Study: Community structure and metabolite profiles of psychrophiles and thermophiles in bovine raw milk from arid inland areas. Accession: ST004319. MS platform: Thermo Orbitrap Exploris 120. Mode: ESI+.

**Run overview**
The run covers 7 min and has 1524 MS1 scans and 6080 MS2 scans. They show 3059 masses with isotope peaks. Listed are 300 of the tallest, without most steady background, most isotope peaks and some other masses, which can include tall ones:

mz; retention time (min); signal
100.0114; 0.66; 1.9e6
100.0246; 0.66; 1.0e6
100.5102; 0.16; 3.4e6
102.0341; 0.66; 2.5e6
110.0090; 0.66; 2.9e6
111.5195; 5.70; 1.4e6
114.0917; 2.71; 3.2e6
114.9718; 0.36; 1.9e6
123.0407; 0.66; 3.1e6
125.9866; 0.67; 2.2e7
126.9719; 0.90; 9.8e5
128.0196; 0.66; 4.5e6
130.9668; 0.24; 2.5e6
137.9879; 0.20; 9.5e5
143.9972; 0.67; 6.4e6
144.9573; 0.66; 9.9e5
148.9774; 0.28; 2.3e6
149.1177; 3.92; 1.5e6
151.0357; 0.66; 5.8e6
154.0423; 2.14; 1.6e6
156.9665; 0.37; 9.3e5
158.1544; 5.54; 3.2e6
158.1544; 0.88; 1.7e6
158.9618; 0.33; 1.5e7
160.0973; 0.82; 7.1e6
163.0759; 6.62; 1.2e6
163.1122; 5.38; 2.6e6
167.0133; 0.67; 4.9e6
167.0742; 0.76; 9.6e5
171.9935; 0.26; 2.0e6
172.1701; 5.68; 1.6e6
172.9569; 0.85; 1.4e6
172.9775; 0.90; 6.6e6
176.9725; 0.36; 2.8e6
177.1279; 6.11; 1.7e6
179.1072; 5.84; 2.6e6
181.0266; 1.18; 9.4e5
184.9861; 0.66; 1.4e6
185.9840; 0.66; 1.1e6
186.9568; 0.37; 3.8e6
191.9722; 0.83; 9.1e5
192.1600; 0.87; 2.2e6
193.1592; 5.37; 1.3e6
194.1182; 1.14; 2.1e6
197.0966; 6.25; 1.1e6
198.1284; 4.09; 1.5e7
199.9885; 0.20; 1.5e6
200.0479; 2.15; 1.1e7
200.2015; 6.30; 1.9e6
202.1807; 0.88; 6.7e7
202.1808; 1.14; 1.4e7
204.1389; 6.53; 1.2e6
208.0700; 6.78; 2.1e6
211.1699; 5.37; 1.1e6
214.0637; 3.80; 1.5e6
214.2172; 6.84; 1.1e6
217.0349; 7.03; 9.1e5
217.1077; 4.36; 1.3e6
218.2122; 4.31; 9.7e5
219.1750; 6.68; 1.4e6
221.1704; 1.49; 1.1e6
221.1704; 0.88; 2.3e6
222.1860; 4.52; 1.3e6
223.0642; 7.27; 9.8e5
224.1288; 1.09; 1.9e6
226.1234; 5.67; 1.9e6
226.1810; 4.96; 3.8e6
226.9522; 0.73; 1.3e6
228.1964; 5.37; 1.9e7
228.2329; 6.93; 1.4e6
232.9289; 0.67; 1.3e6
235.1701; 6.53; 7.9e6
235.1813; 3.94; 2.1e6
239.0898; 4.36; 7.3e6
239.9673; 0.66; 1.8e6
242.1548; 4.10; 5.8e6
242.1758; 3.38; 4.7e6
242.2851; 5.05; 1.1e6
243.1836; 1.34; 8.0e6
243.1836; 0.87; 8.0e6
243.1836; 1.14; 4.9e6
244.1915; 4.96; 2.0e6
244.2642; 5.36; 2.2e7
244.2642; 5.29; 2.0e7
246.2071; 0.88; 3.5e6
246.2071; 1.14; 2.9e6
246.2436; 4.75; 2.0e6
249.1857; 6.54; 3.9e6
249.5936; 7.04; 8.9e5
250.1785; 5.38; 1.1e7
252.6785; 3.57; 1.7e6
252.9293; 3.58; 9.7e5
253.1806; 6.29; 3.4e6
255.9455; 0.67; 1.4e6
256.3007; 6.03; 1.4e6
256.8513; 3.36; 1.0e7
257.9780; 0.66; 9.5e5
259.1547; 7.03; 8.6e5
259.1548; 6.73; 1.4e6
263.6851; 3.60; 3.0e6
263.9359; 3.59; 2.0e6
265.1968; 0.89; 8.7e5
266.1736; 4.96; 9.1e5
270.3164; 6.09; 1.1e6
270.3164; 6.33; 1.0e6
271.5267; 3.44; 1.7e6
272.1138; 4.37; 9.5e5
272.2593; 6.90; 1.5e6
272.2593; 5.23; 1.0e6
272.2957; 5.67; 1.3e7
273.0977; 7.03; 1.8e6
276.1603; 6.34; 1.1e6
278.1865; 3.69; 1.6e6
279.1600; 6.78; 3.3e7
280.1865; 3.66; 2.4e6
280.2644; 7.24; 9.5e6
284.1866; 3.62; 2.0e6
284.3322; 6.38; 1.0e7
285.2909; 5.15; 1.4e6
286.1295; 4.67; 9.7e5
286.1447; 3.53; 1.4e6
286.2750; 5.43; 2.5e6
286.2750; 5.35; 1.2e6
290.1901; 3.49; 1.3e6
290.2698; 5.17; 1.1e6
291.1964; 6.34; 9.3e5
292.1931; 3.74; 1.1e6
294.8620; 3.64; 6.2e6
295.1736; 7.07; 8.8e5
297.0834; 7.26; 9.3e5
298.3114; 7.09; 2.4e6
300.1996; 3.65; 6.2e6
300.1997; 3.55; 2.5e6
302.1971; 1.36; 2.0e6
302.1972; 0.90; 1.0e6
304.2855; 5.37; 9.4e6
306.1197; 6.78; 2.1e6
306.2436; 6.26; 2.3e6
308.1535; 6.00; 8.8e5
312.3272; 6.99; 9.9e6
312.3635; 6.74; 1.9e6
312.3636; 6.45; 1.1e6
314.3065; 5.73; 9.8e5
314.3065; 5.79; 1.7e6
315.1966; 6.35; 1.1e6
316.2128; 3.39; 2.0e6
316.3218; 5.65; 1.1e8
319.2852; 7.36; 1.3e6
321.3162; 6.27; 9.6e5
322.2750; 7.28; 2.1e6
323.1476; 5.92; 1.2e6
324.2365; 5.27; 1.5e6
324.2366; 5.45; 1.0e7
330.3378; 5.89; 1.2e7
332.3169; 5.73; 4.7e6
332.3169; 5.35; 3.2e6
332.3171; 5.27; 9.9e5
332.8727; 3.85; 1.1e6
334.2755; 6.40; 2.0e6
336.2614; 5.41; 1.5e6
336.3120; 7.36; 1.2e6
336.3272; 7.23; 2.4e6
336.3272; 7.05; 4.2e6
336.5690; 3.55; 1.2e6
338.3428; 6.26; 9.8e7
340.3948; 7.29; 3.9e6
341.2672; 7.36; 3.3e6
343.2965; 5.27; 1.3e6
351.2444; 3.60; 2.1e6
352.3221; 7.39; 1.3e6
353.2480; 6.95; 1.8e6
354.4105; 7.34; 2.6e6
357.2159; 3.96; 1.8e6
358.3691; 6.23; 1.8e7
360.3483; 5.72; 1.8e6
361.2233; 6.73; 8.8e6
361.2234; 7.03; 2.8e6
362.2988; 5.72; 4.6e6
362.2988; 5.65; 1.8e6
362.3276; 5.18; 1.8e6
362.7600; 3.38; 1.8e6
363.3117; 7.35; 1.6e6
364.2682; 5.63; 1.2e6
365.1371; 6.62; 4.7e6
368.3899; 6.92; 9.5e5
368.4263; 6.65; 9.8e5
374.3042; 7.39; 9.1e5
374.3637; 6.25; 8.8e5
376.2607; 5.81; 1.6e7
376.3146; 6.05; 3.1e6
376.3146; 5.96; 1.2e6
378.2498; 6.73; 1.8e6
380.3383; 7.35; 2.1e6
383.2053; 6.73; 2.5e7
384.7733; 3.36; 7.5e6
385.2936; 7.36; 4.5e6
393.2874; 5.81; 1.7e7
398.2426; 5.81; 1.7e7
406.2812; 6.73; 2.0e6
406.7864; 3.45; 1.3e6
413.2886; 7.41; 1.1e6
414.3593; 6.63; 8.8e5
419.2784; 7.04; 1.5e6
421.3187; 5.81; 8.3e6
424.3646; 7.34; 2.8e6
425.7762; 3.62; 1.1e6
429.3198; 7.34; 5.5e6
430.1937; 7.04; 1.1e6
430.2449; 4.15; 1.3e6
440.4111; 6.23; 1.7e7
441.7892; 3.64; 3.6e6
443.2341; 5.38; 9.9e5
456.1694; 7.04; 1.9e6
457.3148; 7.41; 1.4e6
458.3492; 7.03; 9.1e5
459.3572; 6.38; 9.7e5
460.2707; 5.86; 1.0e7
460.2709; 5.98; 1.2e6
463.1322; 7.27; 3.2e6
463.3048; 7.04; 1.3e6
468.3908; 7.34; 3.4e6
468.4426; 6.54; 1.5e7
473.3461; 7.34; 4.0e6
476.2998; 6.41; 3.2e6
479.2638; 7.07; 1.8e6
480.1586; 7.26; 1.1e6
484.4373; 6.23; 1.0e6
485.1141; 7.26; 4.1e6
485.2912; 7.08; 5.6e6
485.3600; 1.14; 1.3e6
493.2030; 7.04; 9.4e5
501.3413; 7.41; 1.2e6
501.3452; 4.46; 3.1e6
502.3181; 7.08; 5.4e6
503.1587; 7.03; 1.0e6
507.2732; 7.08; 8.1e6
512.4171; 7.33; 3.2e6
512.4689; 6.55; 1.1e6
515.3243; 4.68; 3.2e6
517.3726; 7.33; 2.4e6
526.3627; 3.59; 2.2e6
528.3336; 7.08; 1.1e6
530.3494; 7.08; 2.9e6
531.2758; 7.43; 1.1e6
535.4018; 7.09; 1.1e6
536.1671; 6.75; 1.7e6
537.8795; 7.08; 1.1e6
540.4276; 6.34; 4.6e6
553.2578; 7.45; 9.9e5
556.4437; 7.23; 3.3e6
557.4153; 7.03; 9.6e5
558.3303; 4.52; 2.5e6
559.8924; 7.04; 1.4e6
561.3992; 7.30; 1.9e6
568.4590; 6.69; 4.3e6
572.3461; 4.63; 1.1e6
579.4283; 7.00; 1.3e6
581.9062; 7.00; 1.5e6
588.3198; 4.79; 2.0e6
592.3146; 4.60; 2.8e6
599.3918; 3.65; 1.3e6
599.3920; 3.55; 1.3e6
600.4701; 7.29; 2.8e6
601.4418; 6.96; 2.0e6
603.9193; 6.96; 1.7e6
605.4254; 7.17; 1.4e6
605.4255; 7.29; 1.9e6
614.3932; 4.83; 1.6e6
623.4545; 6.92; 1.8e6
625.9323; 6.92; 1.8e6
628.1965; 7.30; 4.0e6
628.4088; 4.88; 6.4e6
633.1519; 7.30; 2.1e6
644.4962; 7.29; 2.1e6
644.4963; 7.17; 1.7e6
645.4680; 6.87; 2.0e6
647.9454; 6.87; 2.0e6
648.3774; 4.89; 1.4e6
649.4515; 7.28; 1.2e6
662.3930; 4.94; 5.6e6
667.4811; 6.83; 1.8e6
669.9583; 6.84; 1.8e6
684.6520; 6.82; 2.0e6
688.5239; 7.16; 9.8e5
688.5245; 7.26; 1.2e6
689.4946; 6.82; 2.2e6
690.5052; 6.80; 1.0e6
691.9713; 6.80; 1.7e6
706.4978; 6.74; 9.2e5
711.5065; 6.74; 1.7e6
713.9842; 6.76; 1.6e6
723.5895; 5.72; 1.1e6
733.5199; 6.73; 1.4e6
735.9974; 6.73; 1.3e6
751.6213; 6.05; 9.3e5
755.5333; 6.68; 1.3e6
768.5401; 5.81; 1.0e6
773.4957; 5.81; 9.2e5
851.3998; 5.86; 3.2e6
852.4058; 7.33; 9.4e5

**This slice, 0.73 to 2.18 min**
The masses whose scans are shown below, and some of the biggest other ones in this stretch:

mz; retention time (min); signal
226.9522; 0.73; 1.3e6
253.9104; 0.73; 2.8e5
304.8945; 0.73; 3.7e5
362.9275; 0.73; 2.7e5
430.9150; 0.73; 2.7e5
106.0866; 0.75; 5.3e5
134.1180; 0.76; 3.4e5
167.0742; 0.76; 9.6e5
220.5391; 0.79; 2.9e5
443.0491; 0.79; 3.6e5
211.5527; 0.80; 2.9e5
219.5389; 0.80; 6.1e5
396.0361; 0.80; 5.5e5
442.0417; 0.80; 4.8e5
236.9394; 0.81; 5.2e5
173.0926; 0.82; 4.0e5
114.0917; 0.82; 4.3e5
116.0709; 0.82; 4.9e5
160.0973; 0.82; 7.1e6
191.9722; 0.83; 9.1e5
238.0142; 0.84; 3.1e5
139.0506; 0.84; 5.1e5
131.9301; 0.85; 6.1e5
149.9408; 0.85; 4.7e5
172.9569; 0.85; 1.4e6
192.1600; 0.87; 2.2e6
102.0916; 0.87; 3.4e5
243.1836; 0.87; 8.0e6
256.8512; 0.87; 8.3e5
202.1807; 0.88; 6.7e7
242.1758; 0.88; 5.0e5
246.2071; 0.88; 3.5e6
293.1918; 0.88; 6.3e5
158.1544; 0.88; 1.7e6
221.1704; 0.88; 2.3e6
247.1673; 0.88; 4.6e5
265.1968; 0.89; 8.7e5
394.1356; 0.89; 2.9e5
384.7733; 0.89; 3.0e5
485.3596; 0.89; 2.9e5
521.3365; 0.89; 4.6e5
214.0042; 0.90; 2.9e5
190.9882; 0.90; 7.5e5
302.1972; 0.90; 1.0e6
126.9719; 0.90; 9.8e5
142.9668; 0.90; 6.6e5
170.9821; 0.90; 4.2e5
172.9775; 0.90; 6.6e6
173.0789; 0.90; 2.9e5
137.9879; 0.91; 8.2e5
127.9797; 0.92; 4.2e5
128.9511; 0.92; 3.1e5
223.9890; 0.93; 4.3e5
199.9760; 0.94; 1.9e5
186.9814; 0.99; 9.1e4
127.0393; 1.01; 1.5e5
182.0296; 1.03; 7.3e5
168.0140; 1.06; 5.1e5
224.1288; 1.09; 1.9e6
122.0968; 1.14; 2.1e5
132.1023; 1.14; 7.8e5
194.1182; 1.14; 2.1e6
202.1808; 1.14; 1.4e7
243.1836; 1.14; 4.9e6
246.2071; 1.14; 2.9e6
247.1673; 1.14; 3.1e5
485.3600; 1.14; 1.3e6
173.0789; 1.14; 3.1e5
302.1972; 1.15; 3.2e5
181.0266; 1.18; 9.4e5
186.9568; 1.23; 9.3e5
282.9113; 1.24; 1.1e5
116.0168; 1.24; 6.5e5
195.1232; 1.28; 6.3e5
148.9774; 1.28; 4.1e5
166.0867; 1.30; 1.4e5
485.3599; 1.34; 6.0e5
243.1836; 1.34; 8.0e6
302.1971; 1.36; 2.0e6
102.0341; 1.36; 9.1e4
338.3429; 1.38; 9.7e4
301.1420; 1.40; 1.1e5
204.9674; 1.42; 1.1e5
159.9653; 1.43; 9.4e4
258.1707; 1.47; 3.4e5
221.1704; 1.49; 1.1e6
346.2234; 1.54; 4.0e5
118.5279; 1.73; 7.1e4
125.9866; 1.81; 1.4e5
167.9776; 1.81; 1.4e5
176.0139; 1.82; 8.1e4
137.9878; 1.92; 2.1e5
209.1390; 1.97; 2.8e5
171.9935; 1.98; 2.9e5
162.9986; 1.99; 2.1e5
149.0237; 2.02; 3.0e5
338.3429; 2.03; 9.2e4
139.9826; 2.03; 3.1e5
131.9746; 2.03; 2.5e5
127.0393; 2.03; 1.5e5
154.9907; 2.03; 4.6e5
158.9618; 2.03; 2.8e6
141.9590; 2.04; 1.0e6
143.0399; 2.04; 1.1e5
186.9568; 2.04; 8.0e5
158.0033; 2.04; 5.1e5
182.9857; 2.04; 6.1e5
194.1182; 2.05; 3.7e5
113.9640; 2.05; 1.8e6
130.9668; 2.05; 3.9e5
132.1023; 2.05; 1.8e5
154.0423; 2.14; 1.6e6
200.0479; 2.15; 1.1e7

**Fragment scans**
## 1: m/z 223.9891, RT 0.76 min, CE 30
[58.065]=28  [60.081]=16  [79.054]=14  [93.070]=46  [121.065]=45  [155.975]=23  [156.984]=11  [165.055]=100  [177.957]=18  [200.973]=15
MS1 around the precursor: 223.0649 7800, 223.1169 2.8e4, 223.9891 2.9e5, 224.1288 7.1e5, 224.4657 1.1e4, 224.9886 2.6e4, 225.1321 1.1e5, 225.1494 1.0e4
Reads as inorganic or metal-containing ion. This scan alone may not settle the call. The spectrum may be mixed.

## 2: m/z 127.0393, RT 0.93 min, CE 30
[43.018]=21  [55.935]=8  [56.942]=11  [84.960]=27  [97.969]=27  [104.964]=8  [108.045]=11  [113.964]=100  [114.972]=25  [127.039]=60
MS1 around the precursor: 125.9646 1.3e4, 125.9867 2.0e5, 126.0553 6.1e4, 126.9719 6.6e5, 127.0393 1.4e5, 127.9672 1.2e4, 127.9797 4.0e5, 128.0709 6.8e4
Ion formula C6H7O3+; adduct and structure open. This scan alone may not settle the call. Some main peaks are unassigned, so the spectrum may be mixed. The spectrum may be mixed.

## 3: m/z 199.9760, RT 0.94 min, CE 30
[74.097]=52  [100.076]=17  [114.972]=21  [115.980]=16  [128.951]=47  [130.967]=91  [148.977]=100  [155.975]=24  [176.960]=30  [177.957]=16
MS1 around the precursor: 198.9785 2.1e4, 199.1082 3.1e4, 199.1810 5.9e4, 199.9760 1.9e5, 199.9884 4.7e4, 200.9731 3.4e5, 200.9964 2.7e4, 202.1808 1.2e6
Reads as inorganic or metal-containing ion.

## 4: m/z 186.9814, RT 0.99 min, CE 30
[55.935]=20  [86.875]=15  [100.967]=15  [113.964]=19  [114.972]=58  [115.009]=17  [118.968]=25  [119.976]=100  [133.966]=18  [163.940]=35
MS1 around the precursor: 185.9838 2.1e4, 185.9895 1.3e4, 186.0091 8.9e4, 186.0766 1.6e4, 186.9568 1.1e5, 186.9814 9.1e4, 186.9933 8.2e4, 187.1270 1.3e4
Reads as inorganic or metal-containing ion. The spectrum may be mixed.

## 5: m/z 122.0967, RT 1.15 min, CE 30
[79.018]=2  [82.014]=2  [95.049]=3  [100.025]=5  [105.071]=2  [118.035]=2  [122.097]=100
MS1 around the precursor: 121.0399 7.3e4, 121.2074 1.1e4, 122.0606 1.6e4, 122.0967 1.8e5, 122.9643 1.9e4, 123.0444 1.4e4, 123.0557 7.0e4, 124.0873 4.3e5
Ion formula C8H12N+; adduct and structure open.

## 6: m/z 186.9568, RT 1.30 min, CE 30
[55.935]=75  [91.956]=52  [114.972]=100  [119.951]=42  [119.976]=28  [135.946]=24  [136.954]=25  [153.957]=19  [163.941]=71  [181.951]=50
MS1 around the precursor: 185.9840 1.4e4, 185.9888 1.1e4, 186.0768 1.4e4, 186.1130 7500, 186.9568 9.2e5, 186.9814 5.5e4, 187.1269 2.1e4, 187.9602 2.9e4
Reads as inorganic or metal-containing ion.

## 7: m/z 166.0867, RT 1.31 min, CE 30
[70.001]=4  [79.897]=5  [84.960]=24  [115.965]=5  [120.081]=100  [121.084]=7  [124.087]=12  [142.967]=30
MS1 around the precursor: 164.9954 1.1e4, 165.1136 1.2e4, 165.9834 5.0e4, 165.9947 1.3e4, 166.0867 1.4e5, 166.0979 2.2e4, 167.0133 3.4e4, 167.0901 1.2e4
Tentative composition C9H12NO2+. The call may need more than this one scan.
Possible structures for C9H11NO2 [M+H]+ (probability):
Phenylalanine, NC(Cc1ccccc1)C(=O)O: 10%
not listed: 90%
Peak assignments:
120.081 = C8H10N+ (CH2O2 lost)

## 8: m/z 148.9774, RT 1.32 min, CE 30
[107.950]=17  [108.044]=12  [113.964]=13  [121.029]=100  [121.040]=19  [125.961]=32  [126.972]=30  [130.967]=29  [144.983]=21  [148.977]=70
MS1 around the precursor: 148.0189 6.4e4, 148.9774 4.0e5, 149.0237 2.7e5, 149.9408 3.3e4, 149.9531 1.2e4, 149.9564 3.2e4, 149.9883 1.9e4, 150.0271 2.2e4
Reads as inorganic or metal-containing ion. This scan alone may not settle the call.

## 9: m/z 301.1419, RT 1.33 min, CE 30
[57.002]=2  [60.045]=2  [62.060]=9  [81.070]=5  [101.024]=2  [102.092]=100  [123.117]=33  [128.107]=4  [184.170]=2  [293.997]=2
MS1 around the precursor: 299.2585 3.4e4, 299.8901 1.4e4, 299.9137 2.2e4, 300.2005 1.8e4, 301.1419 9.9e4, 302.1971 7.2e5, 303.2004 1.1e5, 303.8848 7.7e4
Ion formula C16H22NaO4+; adduct and structure open. This ion alone may not settle the call. Some main peaks are unassigned, so the spectrum may be mixed.

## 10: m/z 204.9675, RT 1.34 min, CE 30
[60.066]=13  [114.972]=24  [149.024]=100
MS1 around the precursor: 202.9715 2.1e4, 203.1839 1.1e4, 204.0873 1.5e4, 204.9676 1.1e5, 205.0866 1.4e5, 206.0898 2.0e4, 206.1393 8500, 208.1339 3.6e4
Reads as inorganic or metal-containing ion. This scan alone may not settle the call. The spectrum may be mixed.

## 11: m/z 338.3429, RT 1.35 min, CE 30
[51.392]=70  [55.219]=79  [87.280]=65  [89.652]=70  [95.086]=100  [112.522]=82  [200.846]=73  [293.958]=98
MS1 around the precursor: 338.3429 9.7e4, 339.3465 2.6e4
Tentative composition C22H44NO+. Some main peaks are unassigned, so the spectrum may be mixed.

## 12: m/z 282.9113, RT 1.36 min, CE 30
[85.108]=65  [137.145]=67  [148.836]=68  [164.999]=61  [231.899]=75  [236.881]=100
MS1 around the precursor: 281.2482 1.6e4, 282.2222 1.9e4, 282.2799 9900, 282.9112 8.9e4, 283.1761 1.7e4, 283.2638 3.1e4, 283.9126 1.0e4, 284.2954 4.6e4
Reads as inorganic or metal-containing ion. This scan alone may not settle the call.

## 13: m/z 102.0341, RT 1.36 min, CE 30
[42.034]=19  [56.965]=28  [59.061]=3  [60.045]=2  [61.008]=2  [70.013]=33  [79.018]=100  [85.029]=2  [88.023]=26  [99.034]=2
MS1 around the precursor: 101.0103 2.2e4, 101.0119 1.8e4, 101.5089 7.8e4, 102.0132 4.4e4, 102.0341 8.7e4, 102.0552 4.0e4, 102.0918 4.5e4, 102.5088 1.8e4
No confident formula. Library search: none. The spectrum may be mixed.

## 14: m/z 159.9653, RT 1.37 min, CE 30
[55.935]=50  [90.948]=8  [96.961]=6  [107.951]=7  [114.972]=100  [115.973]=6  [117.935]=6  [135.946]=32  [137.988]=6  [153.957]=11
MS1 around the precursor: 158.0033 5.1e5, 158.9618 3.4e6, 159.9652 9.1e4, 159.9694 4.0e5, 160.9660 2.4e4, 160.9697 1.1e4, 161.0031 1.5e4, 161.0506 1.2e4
Reads as inorganic or metal-containing ion. The spectrum may be mixed.

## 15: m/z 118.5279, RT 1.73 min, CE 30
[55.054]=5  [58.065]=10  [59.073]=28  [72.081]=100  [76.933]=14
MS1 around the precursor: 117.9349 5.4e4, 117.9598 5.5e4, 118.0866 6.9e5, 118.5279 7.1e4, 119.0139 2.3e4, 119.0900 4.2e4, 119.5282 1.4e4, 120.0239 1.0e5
No confident formula. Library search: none. The spectrum may be mixed.

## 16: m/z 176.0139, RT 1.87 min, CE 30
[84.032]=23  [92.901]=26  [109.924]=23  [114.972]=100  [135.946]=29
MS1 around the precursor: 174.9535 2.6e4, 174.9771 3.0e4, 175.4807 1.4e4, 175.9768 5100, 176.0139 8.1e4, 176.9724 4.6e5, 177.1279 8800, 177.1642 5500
Reads as inorganic or metal-containing ion.

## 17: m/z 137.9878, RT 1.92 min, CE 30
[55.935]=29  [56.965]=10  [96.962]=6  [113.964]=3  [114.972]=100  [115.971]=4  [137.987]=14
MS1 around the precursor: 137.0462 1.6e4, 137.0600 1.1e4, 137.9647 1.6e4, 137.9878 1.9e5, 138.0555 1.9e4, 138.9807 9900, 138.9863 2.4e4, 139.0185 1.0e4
Reads as inorganic or metal-containing ion.

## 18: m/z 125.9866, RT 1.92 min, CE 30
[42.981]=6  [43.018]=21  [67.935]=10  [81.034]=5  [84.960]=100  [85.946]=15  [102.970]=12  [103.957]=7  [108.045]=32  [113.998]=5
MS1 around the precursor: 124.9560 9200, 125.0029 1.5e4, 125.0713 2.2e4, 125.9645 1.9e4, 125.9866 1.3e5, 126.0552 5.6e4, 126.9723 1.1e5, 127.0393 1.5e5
Reads as inorganic or metal-containing ion.

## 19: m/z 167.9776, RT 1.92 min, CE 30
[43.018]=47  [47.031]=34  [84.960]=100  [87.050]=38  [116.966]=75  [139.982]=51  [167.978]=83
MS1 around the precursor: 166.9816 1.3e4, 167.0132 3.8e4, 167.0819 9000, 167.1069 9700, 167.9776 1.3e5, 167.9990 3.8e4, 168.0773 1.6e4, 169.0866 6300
Reads as inorganic or metal-containing ion. This scan alone may not settle the call.

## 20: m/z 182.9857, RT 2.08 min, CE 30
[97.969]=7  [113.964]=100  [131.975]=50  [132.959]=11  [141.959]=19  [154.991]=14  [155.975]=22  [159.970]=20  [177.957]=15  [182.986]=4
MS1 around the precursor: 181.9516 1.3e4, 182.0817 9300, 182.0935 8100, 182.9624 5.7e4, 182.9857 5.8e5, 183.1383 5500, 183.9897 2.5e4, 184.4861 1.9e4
Reads as inorganic or metal-containing ion.

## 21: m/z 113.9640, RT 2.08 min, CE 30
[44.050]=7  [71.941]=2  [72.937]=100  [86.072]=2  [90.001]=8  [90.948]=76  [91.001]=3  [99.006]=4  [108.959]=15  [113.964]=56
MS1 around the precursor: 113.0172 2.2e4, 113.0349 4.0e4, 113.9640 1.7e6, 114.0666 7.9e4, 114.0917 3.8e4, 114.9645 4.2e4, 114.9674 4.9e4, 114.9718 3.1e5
Reads as iron adduct ion (FeC2H4NO+).

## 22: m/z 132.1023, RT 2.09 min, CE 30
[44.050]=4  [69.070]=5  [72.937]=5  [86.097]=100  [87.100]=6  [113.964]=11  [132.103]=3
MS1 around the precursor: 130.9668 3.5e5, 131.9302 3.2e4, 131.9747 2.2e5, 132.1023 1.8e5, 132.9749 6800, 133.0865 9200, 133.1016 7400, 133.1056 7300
[M+H]+ of C6H13NO2; probably Leucine, CC(C)CC(N)C(=O)O or a near isomer. Class: Carboxylic acids and derivatives. The spectrum may be mixed.
Peak assignments:
44.050 = C2H6N+ (C4H8O2 lost)
69.070 = C5H9+ (CH5NO2 lost)
86.097 = C5H12N+ (CH2O2 lost)
132.103 = precursor

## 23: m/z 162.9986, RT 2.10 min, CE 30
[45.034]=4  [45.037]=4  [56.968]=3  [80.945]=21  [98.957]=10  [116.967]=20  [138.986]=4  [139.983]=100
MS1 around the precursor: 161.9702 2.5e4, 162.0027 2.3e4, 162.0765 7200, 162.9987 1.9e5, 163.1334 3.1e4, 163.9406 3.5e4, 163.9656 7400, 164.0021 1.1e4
Reads as inorganic or metal-containing ion.

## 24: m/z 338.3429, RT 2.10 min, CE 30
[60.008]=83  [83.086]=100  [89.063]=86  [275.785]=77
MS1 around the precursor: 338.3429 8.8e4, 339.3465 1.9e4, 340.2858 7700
Tentative composition C22H44NO+. Some main peaks are unassigned, so the spectrum may be mixed.

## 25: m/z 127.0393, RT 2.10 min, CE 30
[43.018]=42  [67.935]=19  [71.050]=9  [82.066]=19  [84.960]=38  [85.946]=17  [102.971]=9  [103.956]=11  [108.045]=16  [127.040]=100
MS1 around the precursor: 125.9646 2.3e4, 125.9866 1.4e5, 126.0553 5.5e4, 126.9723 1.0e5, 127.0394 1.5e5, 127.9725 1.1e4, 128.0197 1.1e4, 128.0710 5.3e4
Ion formula C6H7O3+; adduct and structure open.

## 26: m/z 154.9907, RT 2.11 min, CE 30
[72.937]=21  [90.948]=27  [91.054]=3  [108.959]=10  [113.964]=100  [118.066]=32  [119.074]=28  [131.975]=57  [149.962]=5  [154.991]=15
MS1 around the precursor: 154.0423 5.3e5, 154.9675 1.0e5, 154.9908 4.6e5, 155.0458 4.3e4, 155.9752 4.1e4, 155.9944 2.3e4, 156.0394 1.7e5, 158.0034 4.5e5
Reads as inorganic or metal-containing ion.

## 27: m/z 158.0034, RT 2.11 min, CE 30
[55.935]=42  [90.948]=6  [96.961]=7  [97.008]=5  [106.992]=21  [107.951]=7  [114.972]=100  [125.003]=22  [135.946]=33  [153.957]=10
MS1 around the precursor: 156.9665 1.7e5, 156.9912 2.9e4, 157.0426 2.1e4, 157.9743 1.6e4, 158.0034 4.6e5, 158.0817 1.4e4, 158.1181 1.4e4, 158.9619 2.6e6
Reads as inorganic or metal-containing ion.

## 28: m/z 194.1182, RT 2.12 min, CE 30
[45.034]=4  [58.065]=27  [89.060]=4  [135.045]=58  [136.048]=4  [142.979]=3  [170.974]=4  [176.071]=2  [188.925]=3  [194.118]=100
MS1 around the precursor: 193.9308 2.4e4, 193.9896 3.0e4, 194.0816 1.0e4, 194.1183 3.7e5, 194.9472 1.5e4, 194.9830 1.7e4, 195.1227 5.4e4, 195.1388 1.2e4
Tentatively (4-carboxyphenyl)methyl-trimethylazanium, C[N+](C)(C)Cc1ccc(C(=O)O)cc1 (C11H16NO2, [M]+).
Possible structures for C11H16NO2 [M]+ (probability):
(4-carboxyphenyl)methyl-trimethylazanium, C[N+](C)(C)Cc1ccc(C(=O)O)cc1: 55%
(3-carboxyphenyl)methyl-trimethylazanium, C[N+](C)(C)Cc1cccc(C(=O)O)c1: 6%
not listed: 39%
Peak assignments:
45.034 = C2H5O+
58.065 = C3H8N+
135.045 = C8H7O2+ (C3H9N lost)
194.118 = precursor

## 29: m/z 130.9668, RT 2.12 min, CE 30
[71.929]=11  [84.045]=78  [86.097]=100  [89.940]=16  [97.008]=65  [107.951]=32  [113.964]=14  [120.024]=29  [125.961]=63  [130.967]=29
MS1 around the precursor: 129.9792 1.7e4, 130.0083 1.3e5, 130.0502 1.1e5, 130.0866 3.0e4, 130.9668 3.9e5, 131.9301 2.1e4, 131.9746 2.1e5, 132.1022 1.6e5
No confident formula. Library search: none.

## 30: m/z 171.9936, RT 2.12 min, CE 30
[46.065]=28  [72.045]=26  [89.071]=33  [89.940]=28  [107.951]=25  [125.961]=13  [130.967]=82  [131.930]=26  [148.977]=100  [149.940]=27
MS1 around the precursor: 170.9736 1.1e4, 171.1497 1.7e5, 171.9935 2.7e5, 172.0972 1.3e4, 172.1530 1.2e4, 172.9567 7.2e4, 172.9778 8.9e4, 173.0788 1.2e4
Reads as inorganic or metal-containing ion.

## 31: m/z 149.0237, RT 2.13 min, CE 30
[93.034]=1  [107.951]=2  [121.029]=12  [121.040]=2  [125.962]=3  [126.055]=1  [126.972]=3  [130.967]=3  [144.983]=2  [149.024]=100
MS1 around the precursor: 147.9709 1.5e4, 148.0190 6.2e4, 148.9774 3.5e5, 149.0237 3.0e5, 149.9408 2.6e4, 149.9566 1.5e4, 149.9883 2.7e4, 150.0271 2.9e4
Ion formula C8H5O3+; adduct and structure open. Possibly formed in the source. The spectrum may be mixed.

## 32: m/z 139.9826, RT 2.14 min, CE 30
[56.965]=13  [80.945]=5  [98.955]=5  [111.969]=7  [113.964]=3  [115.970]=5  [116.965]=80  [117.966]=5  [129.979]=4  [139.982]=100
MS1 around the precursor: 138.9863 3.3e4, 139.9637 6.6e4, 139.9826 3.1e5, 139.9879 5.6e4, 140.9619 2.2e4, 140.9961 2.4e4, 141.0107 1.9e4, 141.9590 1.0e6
Reads as inorganic or metal-containing ion. This scan alone may not settle the call.

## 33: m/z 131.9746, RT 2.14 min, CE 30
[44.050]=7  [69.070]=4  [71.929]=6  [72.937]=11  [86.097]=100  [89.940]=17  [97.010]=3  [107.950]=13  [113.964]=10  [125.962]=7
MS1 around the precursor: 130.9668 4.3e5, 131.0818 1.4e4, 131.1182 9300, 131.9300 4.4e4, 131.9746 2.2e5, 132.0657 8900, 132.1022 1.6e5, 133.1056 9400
Reads as iron adduct ion (FeC2H6NO2+). The spectrum may be mixed.

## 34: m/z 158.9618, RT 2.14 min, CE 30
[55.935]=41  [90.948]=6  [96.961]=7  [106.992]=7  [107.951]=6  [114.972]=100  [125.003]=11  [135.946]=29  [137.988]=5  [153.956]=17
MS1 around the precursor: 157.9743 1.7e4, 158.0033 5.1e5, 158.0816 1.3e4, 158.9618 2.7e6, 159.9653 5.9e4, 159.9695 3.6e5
Reads as salt cluster ion.

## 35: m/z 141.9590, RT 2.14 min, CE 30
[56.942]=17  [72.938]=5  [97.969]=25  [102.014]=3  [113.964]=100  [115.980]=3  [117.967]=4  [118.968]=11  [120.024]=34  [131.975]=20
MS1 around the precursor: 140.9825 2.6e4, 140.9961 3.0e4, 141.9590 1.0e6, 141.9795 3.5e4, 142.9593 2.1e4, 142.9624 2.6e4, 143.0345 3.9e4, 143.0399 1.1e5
Reads as inorganic or metal-containing ion.

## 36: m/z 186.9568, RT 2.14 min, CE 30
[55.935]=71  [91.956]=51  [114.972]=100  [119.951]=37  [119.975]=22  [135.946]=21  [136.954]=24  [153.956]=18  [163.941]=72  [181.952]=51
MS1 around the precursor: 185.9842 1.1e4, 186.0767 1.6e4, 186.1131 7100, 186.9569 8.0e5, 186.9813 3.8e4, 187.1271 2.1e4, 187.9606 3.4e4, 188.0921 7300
Reads as inorganic or metal-containing ion.

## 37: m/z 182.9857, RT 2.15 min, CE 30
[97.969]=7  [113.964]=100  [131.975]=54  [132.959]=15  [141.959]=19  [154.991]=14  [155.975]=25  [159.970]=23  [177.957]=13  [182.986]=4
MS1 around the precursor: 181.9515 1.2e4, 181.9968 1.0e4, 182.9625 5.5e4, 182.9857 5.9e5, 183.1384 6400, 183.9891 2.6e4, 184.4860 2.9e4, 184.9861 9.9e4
Reads as inorganic or metal-containing ion.

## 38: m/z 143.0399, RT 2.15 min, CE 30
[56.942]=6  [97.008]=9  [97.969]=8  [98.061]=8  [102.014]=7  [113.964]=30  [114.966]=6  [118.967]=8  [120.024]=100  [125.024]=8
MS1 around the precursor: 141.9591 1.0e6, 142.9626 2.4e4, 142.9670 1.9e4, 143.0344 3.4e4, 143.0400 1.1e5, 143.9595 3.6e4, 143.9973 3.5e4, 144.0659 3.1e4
Fragments with one fitting formula: 98.061 C5H8NO+. No confident formula. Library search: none. The spectrum may be mixed.

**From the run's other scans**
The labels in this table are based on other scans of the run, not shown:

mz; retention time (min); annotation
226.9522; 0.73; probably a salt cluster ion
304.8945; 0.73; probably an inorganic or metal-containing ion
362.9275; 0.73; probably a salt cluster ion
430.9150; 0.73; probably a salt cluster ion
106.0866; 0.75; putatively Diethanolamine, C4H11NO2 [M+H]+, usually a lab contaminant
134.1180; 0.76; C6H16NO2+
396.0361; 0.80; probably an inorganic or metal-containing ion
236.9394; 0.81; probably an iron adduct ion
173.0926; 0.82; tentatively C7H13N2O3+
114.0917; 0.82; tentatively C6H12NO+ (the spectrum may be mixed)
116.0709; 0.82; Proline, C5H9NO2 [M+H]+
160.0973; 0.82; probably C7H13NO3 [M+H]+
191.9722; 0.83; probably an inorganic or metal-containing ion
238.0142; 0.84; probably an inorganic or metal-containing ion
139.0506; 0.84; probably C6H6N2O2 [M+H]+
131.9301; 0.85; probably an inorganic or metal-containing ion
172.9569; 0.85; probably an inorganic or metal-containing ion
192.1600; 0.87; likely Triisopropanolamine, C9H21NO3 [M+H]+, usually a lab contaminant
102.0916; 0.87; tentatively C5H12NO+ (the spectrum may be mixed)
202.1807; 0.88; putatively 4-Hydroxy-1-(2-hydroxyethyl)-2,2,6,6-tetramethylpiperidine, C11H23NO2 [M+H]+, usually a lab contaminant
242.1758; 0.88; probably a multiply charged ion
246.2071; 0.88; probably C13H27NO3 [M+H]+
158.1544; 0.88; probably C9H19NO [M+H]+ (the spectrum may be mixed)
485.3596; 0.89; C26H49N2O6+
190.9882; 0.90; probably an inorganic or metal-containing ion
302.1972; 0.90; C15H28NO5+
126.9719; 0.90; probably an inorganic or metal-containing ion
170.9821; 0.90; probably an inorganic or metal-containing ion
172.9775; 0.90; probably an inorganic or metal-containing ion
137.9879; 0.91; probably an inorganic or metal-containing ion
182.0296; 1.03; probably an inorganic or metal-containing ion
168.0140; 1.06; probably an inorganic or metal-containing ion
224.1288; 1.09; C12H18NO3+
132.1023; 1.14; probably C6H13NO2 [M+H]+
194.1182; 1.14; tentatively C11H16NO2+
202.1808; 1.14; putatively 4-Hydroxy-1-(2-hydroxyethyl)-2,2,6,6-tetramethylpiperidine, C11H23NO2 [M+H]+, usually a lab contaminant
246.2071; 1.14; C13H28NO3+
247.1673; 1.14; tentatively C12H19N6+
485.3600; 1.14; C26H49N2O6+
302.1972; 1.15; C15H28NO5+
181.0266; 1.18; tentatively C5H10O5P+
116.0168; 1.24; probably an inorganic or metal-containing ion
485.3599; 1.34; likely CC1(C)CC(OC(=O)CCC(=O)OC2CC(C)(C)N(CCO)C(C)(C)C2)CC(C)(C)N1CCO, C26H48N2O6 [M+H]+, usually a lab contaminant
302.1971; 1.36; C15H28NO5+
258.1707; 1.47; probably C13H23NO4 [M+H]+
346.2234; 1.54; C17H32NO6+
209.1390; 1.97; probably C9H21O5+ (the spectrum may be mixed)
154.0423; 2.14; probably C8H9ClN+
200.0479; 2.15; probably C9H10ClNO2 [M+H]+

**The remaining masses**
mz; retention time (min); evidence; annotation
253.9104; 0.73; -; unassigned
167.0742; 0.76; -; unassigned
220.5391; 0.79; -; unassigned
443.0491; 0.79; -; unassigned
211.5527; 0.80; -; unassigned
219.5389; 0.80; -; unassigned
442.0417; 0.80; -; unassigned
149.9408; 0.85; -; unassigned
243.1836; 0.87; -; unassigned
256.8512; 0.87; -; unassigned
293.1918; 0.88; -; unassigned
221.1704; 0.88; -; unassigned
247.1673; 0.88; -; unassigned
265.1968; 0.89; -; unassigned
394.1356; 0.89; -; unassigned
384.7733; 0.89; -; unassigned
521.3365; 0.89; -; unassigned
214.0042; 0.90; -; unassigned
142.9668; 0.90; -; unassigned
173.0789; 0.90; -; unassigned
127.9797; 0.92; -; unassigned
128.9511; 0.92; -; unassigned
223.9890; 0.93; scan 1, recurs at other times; probably an inorganic or metal-containing ion (perhaps background, or a peak's tail)
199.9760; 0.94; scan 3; probably an inorganic or metal-containing ion
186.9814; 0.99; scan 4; probably an inorganic or metal-containing ion
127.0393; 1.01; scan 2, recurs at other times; probably C6H7O3+ (the spectrum may be mixed) (perhaps background, or a peak's tail)
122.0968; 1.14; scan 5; probably C8H12N+
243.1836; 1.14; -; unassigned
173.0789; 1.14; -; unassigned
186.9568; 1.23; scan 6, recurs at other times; probably an inorganic or metal-containing ion (perhaps background, or a peak's tail)
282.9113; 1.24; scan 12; probably an inorganic or metal-containing ion
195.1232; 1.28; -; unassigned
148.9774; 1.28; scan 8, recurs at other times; probably an inorganic or metal-containing ion (perhaps background, or a peak's tail)
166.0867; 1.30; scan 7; tentatively C9H12NO2+
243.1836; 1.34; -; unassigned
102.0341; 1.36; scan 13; unassigned
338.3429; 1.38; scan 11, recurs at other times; tentatively C22H44NO+ (the spectrum may be mixed) (perhaps background, or a peak's tail)
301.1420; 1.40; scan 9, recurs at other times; probably C16H22NaO4+ (the spectrum may be mixed) (perhaps background, or a peak's tail)
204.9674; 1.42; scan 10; probably an inorganic or metal-containing ion
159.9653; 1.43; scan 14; probably an inorganic or metal-containing ion
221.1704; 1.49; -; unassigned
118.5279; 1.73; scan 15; unassigned
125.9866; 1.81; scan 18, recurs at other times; probably an inorganic or metal-containing ion (perhaps background, or a peak's tail)
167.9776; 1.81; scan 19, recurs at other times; probably an inorganic or metal-containing ion (perhaps background, or a peak's tail)
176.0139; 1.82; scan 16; probably an inorganic or metal-containing ion
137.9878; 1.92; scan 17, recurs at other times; probably an inorganic or metal-containing ion (perhaps background, or a peak's tail)
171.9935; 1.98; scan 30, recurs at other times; probably an inorganic or metal-containing ion (perhaps background, or a peak's tail)
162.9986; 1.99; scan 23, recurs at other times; probably an inorganic or metal-containing ion (perhaps background, or a peak's tail)
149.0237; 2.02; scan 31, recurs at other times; probably C8H5O3+ (the spectrum may be mixed) (perhaps background, or a peak's tail)
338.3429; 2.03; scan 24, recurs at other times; tentatively C22H44NO+ (the spectrum may be mixed) (perhaps background, or a peak's tail)
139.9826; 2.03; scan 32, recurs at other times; probably an inorganic or metal-containing ion (perhaps background, or a peak's tail)
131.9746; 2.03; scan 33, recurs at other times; probably an iron adduct ion (perhaps background, or a peak's tail)
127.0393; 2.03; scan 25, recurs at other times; probably C6H7O3+ (perhaps background, or a peak's tail)
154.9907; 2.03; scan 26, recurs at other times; probably an inorganic or metal-containing ion (perhaps background, or a peak's tail)
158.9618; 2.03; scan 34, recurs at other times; probably a salt cluster ion (perhaps background, or a peak's tail)
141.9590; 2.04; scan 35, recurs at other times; probably an inorganic or metal-containing ion (perhaps background, or a peak's tail)
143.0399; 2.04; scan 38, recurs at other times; unassigned (perhaps background, or a peak's tail)
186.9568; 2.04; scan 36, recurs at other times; probably an inorganic or metal-containing ion (perhaps background, or a peak's tail)
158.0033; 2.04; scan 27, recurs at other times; probably an inorganic or metal-containing ion (perhaps background, or a peak's tail)
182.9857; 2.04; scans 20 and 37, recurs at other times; probably an inorganic or metal-containing ion (perhaps background, or a peak's tail)
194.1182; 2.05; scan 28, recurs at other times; tentatively (4-carboxyphenyl)methyl-trimethylazanium, C11H16NO2 [M]+, usually a lab contaminant (perhaps background, or a peak's tail)
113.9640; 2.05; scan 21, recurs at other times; probably an iron adduct ion (perhaps background, or a peak's tail)
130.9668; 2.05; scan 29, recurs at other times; unassigned (perhaps background, or a peak's tail)
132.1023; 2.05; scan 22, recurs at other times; likely Leucine or an isomer, C6H13NO2 [M+H]+ (the spectrum may be mixed) (perhaps background, or a peak's tail)